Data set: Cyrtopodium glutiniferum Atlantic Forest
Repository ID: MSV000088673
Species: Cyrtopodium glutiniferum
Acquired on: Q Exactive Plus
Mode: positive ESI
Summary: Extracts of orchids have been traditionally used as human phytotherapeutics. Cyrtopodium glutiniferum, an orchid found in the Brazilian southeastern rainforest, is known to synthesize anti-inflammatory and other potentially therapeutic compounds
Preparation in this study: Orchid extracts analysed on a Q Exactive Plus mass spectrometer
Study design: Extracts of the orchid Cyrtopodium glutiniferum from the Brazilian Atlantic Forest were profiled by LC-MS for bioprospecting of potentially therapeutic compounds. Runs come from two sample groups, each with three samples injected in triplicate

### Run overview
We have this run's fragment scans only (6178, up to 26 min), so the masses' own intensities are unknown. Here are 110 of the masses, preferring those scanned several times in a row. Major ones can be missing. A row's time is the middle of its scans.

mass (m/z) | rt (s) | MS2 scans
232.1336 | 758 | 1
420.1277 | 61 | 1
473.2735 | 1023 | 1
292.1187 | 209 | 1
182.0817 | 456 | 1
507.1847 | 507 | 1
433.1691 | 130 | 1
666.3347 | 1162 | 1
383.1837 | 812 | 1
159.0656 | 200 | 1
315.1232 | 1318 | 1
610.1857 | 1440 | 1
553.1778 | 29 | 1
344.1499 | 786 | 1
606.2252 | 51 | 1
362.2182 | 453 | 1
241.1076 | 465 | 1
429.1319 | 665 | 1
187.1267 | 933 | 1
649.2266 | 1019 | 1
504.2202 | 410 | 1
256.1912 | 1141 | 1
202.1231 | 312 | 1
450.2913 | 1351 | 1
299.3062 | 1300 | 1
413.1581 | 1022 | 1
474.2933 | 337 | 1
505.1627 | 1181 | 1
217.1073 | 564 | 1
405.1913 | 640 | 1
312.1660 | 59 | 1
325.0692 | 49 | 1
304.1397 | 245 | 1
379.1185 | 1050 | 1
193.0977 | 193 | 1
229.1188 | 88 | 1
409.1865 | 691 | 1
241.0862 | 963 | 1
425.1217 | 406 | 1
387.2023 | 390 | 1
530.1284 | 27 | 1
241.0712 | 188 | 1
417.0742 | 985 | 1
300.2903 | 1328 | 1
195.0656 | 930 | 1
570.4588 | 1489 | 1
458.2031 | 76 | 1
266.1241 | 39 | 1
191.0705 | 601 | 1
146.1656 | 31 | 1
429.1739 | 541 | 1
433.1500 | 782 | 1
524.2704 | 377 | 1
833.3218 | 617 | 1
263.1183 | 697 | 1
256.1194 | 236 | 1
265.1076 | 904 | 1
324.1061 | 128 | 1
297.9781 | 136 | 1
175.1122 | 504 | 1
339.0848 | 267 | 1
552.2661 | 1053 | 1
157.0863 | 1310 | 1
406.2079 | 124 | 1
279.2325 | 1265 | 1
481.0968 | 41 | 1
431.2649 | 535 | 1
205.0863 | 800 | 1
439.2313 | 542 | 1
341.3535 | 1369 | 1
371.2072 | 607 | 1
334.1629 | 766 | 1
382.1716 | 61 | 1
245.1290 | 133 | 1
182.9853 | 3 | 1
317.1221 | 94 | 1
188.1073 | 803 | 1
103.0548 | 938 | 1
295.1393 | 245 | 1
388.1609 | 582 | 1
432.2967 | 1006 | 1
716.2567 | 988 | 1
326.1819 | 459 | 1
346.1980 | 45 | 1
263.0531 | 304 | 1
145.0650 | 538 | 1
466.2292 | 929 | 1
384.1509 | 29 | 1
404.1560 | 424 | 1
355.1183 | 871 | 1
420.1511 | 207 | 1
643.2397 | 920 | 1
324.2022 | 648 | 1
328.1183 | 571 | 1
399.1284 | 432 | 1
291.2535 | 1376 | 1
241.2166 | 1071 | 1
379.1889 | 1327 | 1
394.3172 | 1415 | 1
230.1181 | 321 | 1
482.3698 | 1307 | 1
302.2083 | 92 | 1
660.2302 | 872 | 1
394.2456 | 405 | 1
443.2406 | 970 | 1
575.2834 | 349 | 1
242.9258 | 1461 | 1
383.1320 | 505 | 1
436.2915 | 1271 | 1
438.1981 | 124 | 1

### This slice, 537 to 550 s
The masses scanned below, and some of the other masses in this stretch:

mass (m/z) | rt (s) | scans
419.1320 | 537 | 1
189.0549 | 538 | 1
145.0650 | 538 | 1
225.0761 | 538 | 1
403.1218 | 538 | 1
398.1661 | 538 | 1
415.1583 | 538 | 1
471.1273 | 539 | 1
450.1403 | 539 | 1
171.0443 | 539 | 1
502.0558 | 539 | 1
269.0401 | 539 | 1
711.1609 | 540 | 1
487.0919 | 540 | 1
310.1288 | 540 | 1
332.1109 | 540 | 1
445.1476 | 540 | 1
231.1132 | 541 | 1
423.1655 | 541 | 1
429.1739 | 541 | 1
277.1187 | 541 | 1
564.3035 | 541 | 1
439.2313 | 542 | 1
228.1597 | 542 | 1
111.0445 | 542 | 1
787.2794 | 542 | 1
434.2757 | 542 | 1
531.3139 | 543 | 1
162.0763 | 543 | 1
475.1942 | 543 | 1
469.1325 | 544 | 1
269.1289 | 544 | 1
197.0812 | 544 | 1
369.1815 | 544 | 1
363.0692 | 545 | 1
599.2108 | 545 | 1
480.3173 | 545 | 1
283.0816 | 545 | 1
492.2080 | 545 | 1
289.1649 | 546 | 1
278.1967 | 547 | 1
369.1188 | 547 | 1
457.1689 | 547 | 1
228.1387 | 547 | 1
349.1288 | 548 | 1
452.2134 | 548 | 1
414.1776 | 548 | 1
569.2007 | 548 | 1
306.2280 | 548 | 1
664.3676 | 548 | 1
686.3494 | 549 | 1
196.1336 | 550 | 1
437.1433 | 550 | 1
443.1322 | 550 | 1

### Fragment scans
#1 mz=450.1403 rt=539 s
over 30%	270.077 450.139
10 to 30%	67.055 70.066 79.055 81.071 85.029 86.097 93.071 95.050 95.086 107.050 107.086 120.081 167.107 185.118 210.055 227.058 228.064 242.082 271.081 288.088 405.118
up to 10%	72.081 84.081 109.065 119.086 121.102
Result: Ion C21H24NO10+, likely [M+H]+ of C21H23NO10; structure open. (p = 0.82).
Annotated peaks: 67.055 C5H7+ | 70.066 C4H8N+ | 72.081 C4H10N+ | 79.055 C6H7+ | 81.071 C6H9+ | 84.081 C5H10N+ | 85.029 C4H5O2+ | 86.097 C5H12N+ | 93.071 C7H9+ | 95.050 C6H7O+ | 95.086 C7H11+ | 107.050 C7H7O+ | 107.086 C8H11+ | 109.065 C7H9O+ | 119.086 C9H11+ | 120.081 C8H10N+ | 121.102 C9H13+ | 167.107 C10H15O2+ | 185.118 C10H17O3+ | 210.055 C13H8NO2+ | 228.064 C10H12O6+• | 242.082 C14H12NO3+ | 270.077 C15H12NO4+ | 288.088 C15H14NO5+ | 450.139 C21H24NO10+ (precursor)

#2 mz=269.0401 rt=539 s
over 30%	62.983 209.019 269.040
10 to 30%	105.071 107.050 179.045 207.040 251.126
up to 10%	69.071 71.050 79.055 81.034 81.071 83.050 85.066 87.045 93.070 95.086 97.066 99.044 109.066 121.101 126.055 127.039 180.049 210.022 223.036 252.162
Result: Mass differences fit C2H4O2 to 209.019. By mass alone: 126.055 C6H8NO2+. No formula scored well. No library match.

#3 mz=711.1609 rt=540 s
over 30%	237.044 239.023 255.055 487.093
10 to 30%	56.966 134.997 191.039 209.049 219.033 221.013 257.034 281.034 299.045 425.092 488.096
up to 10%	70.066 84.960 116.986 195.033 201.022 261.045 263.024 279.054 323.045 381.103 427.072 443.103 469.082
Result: By mass alone: 70.066 C4H8N+. Ranked ion formulas (unconfirmed): C31H35O17S+ 0.10. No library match.

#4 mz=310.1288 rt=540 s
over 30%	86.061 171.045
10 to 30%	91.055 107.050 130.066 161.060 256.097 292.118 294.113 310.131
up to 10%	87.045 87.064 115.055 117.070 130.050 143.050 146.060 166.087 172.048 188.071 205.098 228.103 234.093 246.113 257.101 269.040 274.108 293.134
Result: Ion C15H20NO6+, likely [M+H]+ of C15H19NO6; structure open. (p = 0.98).
Annotated peaks: 86.061 C4H8NO+ | 91.055 C7H7+ | 107.050 C7H7O+ | 117.070 C9H9+ | 130.066 C9H8N+ | 143.050 C10H7O+ | 161.060 C10H9O2+ | 188.071 C11H10NO2+ | 228.103 C14H14NO2+ | 256.097 C15H14NO3+ loss of 3 H2O | 274.108 C15H16NO4+ loss of 2 H2O | 310.131 C15H20NO6+ (precursor)

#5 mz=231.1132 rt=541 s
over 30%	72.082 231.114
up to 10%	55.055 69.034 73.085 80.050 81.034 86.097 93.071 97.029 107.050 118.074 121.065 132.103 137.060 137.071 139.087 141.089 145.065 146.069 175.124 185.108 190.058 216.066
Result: The ion is C13H15N2O2+. (p = 0.96).
Annotated peaks: 55.055 C4H7+ | 72.082 C4H10N+ | 80.050 C5H6N+ | 107.050 C7H7O+ | 139.087 C7H11N2O+ loss of C6H4O | 145.065 C10H9O+ loss of C3H6N2O | 175.124 C11H15N2+ loss of C2O2 | 231.114 C13H15N2O2+ (precursor)

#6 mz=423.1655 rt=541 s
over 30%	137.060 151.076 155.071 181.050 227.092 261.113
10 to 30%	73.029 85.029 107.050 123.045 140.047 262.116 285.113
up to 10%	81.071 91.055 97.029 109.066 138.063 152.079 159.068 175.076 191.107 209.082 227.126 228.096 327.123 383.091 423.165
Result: Ion C21H27O9+, likely [M+H]+ of C21H26O9; structure open. (p = 0.97).
Annotated peaks: 73.029 C3H5O2+ | 81.071 C6H9+ | 85.029 C4H5O2+ | 91.055 C7H7+ | 97.029 C5H5O2+ | 107.050 C7H7O+ | 109.066 C7H9O+ | 123.045 C7H7O2+ | 137.060 C8H9O2+ | 140.047 C7H8O3+• | 151.076 C9H11O2+ | 155.071 C8H11O3+ | 175.076 C11H11O2+ | 181.050 C9H9O4+ | 191.107 C12H15O2+ | 209.082 C11H13O4+ | 227.092 C11H15O5+ | 261.113 C15H17O4+ | 285.113 C17H17O4+ | 423.165 C21H27O9+ (precursor)

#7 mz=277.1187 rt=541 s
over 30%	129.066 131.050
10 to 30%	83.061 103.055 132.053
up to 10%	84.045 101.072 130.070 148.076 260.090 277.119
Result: Ion C14H17N2O4+, likely [M+H]+ of C14H16N2O4; structure open. (p = 0.96). Class: Carboxylic acids and derivatives.
Candidates for C14H16N2O4 [M+H]+, with the chance of each: NC(=O)CCC(NC(=O)C=Cc1ccccc1)C(=O)O (in silico): 20% | none of these: 80%
Annotated peaks: 83.061 C4H7N2+ | 84.045 C4H6NO+ | 101.072 C4H9N2O+ | 103.055 C8H7+ | 129.066 C5H9N2O2+ | 131.050 C9H7O+ | 277.119 C14H17N2O4+ (precursor)

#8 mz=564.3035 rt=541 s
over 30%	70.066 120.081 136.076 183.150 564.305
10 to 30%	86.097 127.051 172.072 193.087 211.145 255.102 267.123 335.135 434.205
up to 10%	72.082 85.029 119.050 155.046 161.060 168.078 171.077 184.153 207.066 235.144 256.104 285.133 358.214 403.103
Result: Ion C27H42N5O8+, likely [M+H]+ of C27H41N5O8; structure open. (p = 0.96). Class: Polypeptides.
Annotated peaks: 70.066 C4H8N+ | 72.082 C4H10N+ | 85.029 C4H5O2+ | 86.097 C5H12N+ | 120.081 C8H10N+ | 127.051 C5H7N2O2+ | 136.076 C8H10NO+ | 155.046 C6H7N2O3+ | 161.060 C10H9O2+ | 168.078 C7H10N3O2+ | 172.072 C6H10N3O3+ | 183.150 C10H19N2O+ | 193.087 C11H13O3+ | 207.066 C11H11O4+ | 211.145 C11H19N2O2+ | 267.123 C12H17N3O4+• | 335.135 C12H21N3O8+• | 358.214 C20H28N3O3+ | 434.205 C20H28N5O6+ | 564.305 C27H42N5O8+ (precursor)

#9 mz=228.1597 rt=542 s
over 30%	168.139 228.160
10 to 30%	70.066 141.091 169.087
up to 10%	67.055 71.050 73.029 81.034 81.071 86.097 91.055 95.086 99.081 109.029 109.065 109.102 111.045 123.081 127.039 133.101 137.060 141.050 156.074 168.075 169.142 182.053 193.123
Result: The ion is C12H22NO3+. (p = 1.00).
Annotated peaks: 67.055 C5H7+ | 71.050 C4H7O+ | 73.029 C3H5O2+ | 81.034 C5H5O+ | 81.071 C6H9+ | 91.055 C7H7+ | 95.086 C7H11+ | 99.081 C6H11O+ | 109.029 C6H5O2+ | 109.065 C7H9O+ | 109.102 C8H13+ | 111.045 C6H7O2+ | 123.081 C8H11O+ | 127.039 C6H7O3+ | 133.101 C10H13+ | 141.091 C8H13O2+ loss of C4H9NO | 168.139 C10H18NO+ loss of C2H4O2 | 169.087 C9H13O3+ loss of C3H9N | 193.123 C12H17O2+ loss of H2O + NH3 | 228.160 C12H22NO3+ (precursor)

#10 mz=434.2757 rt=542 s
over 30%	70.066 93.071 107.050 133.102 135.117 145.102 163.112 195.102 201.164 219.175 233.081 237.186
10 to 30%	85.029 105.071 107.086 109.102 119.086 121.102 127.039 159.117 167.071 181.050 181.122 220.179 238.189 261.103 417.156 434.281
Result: The ion is C21H40NO8+. (p = 0.99).
Annotated peaks: 85.029 C4H5O2+ | 93.071 C7H9+ | 105.071 C8H9+ | 107.050 C7H7O+ | 107.086 C8H11+ | 109.102 C8H13+ | 119.086 C9H11+ | 121.102 C9H13+ | 127.039 C6H7O3+ | 133.102 C10H13+ | 135.117 C10H15+ | 145.102 C11H13+ | 159.117 C12H15+ | 163.112 C11H15O+ | 167.071 C9H11O3+ | 181.050 C9H9O4+ | 181.122 C11H17O2+ | 195.102 C11H15O3+ | 201.164 C15H21+ | 219.175 C15H23O+ | 233.081 C13H13O4+ | 237.186 C15H25O2+ | 434.281 C21H40NO8+ (precursor)

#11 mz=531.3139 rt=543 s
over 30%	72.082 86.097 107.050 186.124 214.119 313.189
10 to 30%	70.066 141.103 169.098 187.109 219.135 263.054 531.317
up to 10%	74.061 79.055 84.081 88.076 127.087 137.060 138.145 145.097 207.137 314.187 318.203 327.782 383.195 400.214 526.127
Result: By mass alone: 169.098 C8H13N2O2+, 141.103 C7H13N2O+, 127.087 C6H11N2O+, 107.050 C7H7O+, 88.076 C4H10NO+, 86.097 C5H12N+, 84.081 C5H10N+, 74.061 C3H8NO+, 72.082 C4H10N+, 70.066 C4H8N+. No formula scored well. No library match.

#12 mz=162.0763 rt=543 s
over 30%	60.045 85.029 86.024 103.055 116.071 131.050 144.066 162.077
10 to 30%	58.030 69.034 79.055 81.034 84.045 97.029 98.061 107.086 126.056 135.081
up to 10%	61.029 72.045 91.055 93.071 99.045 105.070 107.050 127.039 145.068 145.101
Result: The ion is C6H12NO4+. (p = 1.00).
Candidates, with the chance of each: 2-amino-3,4,5,6-tetrahydroxyhexanal, NC(C=O)C(O)C(O)C(O)CO as [M+H-H2O]+: 11% | Glucosamine, NC1C(O)OC(CO)C(O)C1O as [M+H-H2O]+: 5% | 3-amino-2,3-dideoxy-scyllo-inosose, NC1CC(=O)C(O)C(O)C1O as [M+H]+: 3% | none of these: 81%
Annotated peaks: 58.030 C2H4NO+ | 60.045 C2H6NO+ | 61.029 C2H5O2+ | 69.034 C4H5O+ loss of C2H7NO3 | 72.045 C3H6NO+ loss of C3H6O3 | 81.034 C5H5O+ | 84.045 C4H6NO+ loss of C2H6O3 | 85.029 C4H5O2+ loss of C2H7NO2 | 86.024 C3H4NO2+ loss of C3H8O2 | 97.029 C5H5O2+ | 98.061 C5H8NO+ loss of CH2O2 + H2O | 99.045 C5H7O2+ loss of CH5NO2 | 116.071 C5H10NO2+ loss of CH2O2 | 126.056 C6H8NO2+ loss of 2 H2O | 127.039 C6H7O3+ loss of H2O + NH3 | 144.066 C6H10NO3+ loss of H2O | 162.077 C6H12NO4+ (precursor)

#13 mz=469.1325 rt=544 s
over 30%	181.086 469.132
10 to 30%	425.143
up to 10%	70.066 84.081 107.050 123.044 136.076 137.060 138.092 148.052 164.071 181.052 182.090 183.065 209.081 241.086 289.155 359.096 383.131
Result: Ion C19H26NaO12+, likely [M+Na]+ of C19H26O12; structure open. (p = 0.97).
Candidates for C19H26O12 [M+Na]+, with the chance of each: COc1cc(COC2OC(COC(=O)CC(=O)O)C(O)C(O)C2O)cc(OC)c1OC (in silico): 19% | none of these: 81%
Annotated peaks: 137.060 C8H9O2+ | 181.086 C10H13O3+ | 359.096 C13H20NaO10+ | 469.132 C19H26NaO12+ (precursor)

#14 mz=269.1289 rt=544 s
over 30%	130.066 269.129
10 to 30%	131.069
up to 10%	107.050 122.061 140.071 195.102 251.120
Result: Ion C16H17N2O2+, likely [M+H]+ of C16H16N2O2; structure open. (p = 0.97). Class: Indoles and derivatives.
Annotated peaks: 122.061 C7H8NO+ | 130.066 C9H8N+ | 269.129 C16H17N2O2+ (precursor)

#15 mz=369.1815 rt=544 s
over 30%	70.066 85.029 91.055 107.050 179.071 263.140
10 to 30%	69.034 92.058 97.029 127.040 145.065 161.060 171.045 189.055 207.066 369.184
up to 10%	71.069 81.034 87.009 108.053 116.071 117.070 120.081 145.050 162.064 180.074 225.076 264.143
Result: Ion C21H25N2O4+, likely [M+H]+ of C21H24N2O4; structure open. (p = 0.96). Class: Carboxylic acids and derivatives.
Annotated peaks: 69.034 C4H5O+ | 70.066 C4H8N+ | 85.029 C4H5O2+ | 87.009 C3H3O3+ | 91.055 C7H7+ | 97.029 C5H5O2+ | 107.050 C7H7O+ | 116.071 C5H10NO2+ | 117.070 C9H9+ | 120.081 C8H10N+ | 127.040 C6H7O3+ | 145.050 C6H9O4+ | 145.065 C10H9O+ | 161.060 C10H9O2+ | 171.045 C11H7O2+ | 179.071 C10H11O3+ | 189.055 C11H9O3+ | 207.066 C11H11O4+ | 263.140 C14H19N2O3+ | 369.184 C21H25N2O4+ (precursor)

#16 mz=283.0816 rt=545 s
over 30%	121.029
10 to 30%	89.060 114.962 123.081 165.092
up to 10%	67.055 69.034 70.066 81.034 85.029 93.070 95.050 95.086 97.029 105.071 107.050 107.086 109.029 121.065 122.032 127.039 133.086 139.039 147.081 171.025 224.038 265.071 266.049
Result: The ion is C13H15O7+. (p = 0.99).
Annotated peaks: 69.034 C4H5O+ | 81.034 C5H5O+ | 85.029 C4H5O2+ | 89.060 C4H9O2+ | 95.050 C6H7O+ | 95.086 C7H11+ | 97.029 C5H5O2+ | 105.071 C8H9+ | 107.050 C7H7O+ | 121.029 C7H5O2+ | 123.081 C8H11O+ | 139.039 C7H7O3+ | 147.081 C10H11O+ | 165.092 C10H13O2+ | 265.071 C13H13O6+ loss of H2O

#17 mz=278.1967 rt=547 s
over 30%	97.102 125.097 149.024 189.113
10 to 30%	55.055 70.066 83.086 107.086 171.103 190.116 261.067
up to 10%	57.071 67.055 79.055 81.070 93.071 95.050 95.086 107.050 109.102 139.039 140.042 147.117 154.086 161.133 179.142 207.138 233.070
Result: Ion C13H28NO5+, likely [M+NH4]+ of C13H24O5; structure open. (p = 0.95).
Candidates for C13H24O5 [M+NH4]+, with the chance of each: 9-(4-hydroxybutoxy)-9-oxononanoic acid, O=C(O)CCCCCCCC(=O)OCCCCO: 17% | 9-(2-hydroxybutoxy)-9-oxononanoic acid, CCC(O)COC(=O)CCCCCCCC(=O)O: 12% | none of these: 71%
Annotated peaks: 55.055 C4H7+ | 57.071 C4H9+ | 67.055 C5H7+ | 79.055 C6H7+ | 81.070 C6H9+ | 83.086 C6H11+ | 93.071 C7H9+ | 95.050 C6H7O+ | 97.102 C7H13+ | 107.086 C8H11+ | 125.097 C8H13O+ | 161.133 C12H17+ | 189.113 C9H17O4+ loss of C4H11NO | 207.138 C13H19O2+

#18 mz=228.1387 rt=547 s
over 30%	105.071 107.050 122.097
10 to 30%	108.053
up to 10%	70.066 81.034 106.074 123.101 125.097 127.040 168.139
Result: Ion C15H18NO+, likely [M+H]+ of C15H17NO; structure open. (p = 1.00). Class: Phenols.
Candidates for C15H17NO [M+H]+, with the chance of each: 4-[(2-phenylethylamino)methyl]phenol, Oc1ccc(CNCCc2ccccc2)cc1: 34% | 2-[(2-phenylethylamino)methyl]phenol, Oc1ccccc1CNCCc1ccccc1: 6% | none of these: 60%
Annotated peaks: 105.071 C8H9+ | 107.050 C7H7O+ | 122.097 C8H12N+

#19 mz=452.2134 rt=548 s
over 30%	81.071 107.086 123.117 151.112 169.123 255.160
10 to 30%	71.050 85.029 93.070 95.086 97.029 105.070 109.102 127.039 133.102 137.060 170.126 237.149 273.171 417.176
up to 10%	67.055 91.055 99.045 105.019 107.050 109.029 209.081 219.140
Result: Ion C19H34NO11+, likely [M+NH4]+ of C19H30O11; structure open. (p = 0.97).
Annotated peaks: 67.055 C5H7+ | 71.050 C4H7O+ | 81.071 C6H9+ | 85.029 C4H5O2+ | 91.055 C7H7+ | 93.070 C7H9+ | 95.086 C7H11+ | 97.029 C5H5O2+ | 99.045 C5H7O2+ | 105.019 C3H5O4+ | 105.070 C8H9+ | 107.050 C7H7O+ | 107.086 C8H11+ | 109.029 C6H5O2+ | 109.102 C8H13+ | 123.117 C9H15+ | 127.039 C6H7O3+ | 133.102 C10H13+ | 137.060 C8H9O2+ | 151.112 C10H15O+ | 169.123 C10H17O2+ | 209.081 C11H13O4+ | 219.140 C14H19O2+ | 237.149 C14H21O3+ | 255.160 C14H23O4+ | 273.171 C14H25O5+

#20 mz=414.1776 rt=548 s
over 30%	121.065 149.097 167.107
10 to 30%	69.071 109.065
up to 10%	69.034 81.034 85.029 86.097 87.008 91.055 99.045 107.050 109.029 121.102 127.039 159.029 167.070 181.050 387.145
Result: By mass alone: 149.097 C10H13O+, 121.102 C9H13+, 121.065 C8H9O+, 109.065 C7H9O+, 69.071 C5H9+. Ranked ion formulas (unconfirmed): C19H28NO9+ 0.43. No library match.

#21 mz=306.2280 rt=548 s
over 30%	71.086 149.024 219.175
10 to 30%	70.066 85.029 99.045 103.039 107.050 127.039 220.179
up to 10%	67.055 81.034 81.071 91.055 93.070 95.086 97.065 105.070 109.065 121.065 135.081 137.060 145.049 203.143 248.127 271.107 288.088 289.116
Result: By mass alone: 105.070 C8H9+, 103.039 C4H7O3+, 99.045 C5H7O2+, 97.065 C6H9O+, 95.086 C7H11+, 93.070 C7H9+, 91.055 C7H7+, 85.029 C4H5O2+, 81.071 C6H9+, 71.086 C5H11+, 70.066 C4H8N+. No formula scored well. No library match.

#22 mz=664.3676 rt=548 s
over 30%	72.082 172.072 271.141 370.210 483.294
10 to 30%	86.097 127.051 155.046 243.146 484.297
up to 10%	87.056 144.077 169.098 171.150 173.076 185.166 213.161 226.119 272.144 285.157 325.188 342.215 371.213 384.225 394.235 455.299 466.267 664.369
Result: Ion C31H50N7O9+, likely [M+H]+ of C31H49N7O9; structure open. (p = 0.98). Class: Carboxylic acids and derivatives.
Annotated peaks: 72.082 C4H10N+ | 86.097 C5H12N+ | 127.051 C5H7N2O2+ | 144.077 C5H10N3O2+ | 155.046 C6H7N2O3+ | 172.072 C6H10N3O3+ | 185.166 C10H21N2O+ | 226.119 C10H16N3O3+ | 243.146 C10H19N4O3+ | 466.267 C22H36N5O6+ | 483.294 C22H39N6O6+ | 664.369 C31H50N7O9+ (precursor)

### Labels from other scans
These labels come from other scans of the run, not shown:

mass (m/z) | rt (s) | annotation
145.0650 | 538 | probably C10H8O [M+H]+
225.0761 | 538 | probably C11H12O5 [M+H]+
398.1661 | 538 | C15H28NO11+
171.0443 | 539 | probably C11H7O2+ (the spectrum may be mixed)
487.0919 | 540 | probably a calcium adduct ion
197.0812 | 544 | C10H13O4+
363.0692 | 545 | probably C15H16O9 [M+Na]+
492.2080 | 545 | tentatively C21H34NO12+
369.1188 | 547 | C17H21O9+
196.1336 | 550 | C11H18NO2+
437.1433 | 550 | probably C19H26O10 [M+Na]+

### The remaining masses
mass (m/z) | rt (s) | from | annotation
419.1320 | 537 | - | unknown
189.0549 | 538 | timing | probably [M+H-2H2O]+ of the molecule that gives 225.0761 (C11H12O5)
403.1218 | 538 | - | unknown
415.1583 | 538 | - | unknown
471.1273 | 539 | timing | probably [2M+Na]+ of the molecule that gives 225.0761 (C11H12O5)
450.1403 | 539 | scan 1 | probably C21H23NO10 [M+H]+
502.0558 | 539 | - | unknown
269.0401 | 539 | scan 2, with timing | probably [M+2Na-H]+ of the molecule that gives 225.0761 (C11H12O5)
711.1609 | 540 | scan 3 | unknown
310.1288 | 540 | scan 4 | probably C15H19NO6 [M+H]+
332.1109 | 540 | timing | probably [M+Na]+ of the molecule that gives 310.1288 (C15H19NO6)
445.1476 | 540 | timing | probably [M+Na]+ of the molecule that gives 423.1655 (C21H26O9)
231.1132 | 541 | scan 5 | C13H15N2O2+
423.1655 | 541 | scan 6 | probably C21H26O9 [M+H]+
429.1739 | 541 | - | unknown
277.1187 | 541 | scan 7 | probably C14H16N2O4 [M+H]+
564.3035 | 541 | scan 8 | probably C27H41N5O8 [M+H]+
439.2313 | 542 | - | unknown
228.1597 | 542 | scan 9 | C12H22NO3+
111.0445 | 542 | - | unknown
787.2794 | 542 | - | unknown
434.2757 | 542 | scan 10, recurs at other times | C21H40NO8+ (perhaps background, or a peak's tail)
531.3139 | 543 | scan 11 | unknown
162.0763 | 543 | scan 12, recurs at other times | C6H12NO4+ (perhaps background, or a peak's tail)
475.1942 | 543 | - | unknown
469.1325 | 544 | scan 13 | probably C19H26O12 [M+Na]+
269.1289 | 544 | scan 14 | probably C16H16N2O2 [M+H]+
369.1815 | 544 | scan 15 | probably C21H24N2O4 [M+H]+
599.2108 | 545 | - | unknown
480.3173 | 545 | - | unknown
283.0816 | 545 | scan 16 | C13H15O7+
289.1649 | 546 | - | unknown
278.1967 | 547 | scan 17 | probably C13H24O5 [M+NH4]+
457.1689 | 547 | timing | probably [M+Na]+ of the molecule that gives 452.2134 (C19H30O11)
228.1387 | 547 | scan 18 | probably C15H17NO [M+H]+
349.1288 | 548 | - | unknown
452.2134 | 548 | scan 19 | probably C19H30O11 [M+NH4]+
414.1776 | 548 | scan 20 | unknown
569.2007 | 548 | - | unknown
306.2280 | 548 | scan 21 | unknown
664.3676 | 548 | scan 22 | probably C31H49N7O9 [M+H]+
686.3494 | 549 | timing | probably [M+Na]+ of the molecule that gives 664.3676 (C31H49N7O9)
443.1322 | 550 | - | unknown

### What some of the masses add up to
- At 538 s, 4 masses probably come from one molecule, C11H12O5: 225.0761 [M+H]+, 189.0549 [M+H-2H2O]+, 269.0401 [M+2Na-H]+ and 471.1273 [2M+Na]+.
- At 540 s, 2 masses probably come from one molecule, C15H19NO6: 310.1288 [M+H]+ and 332.1109 [M+Na]+.
- At 541 s, 2 masses probably come from one molecule, C21H26O9: 423.1655 [M+H]+ and 445.1476 [M+Na]+.
- At 548 s, 2 masses probably come from one molecule, C19H30O11: 452.2134 [M+NH4]+ and 457.1689 [M+Na]+.
- At 548 s, 2 masses probably come from one molecule, C31H49N7O9: 664.3676 [M+H]+ and 686.3494 [M+Na]+.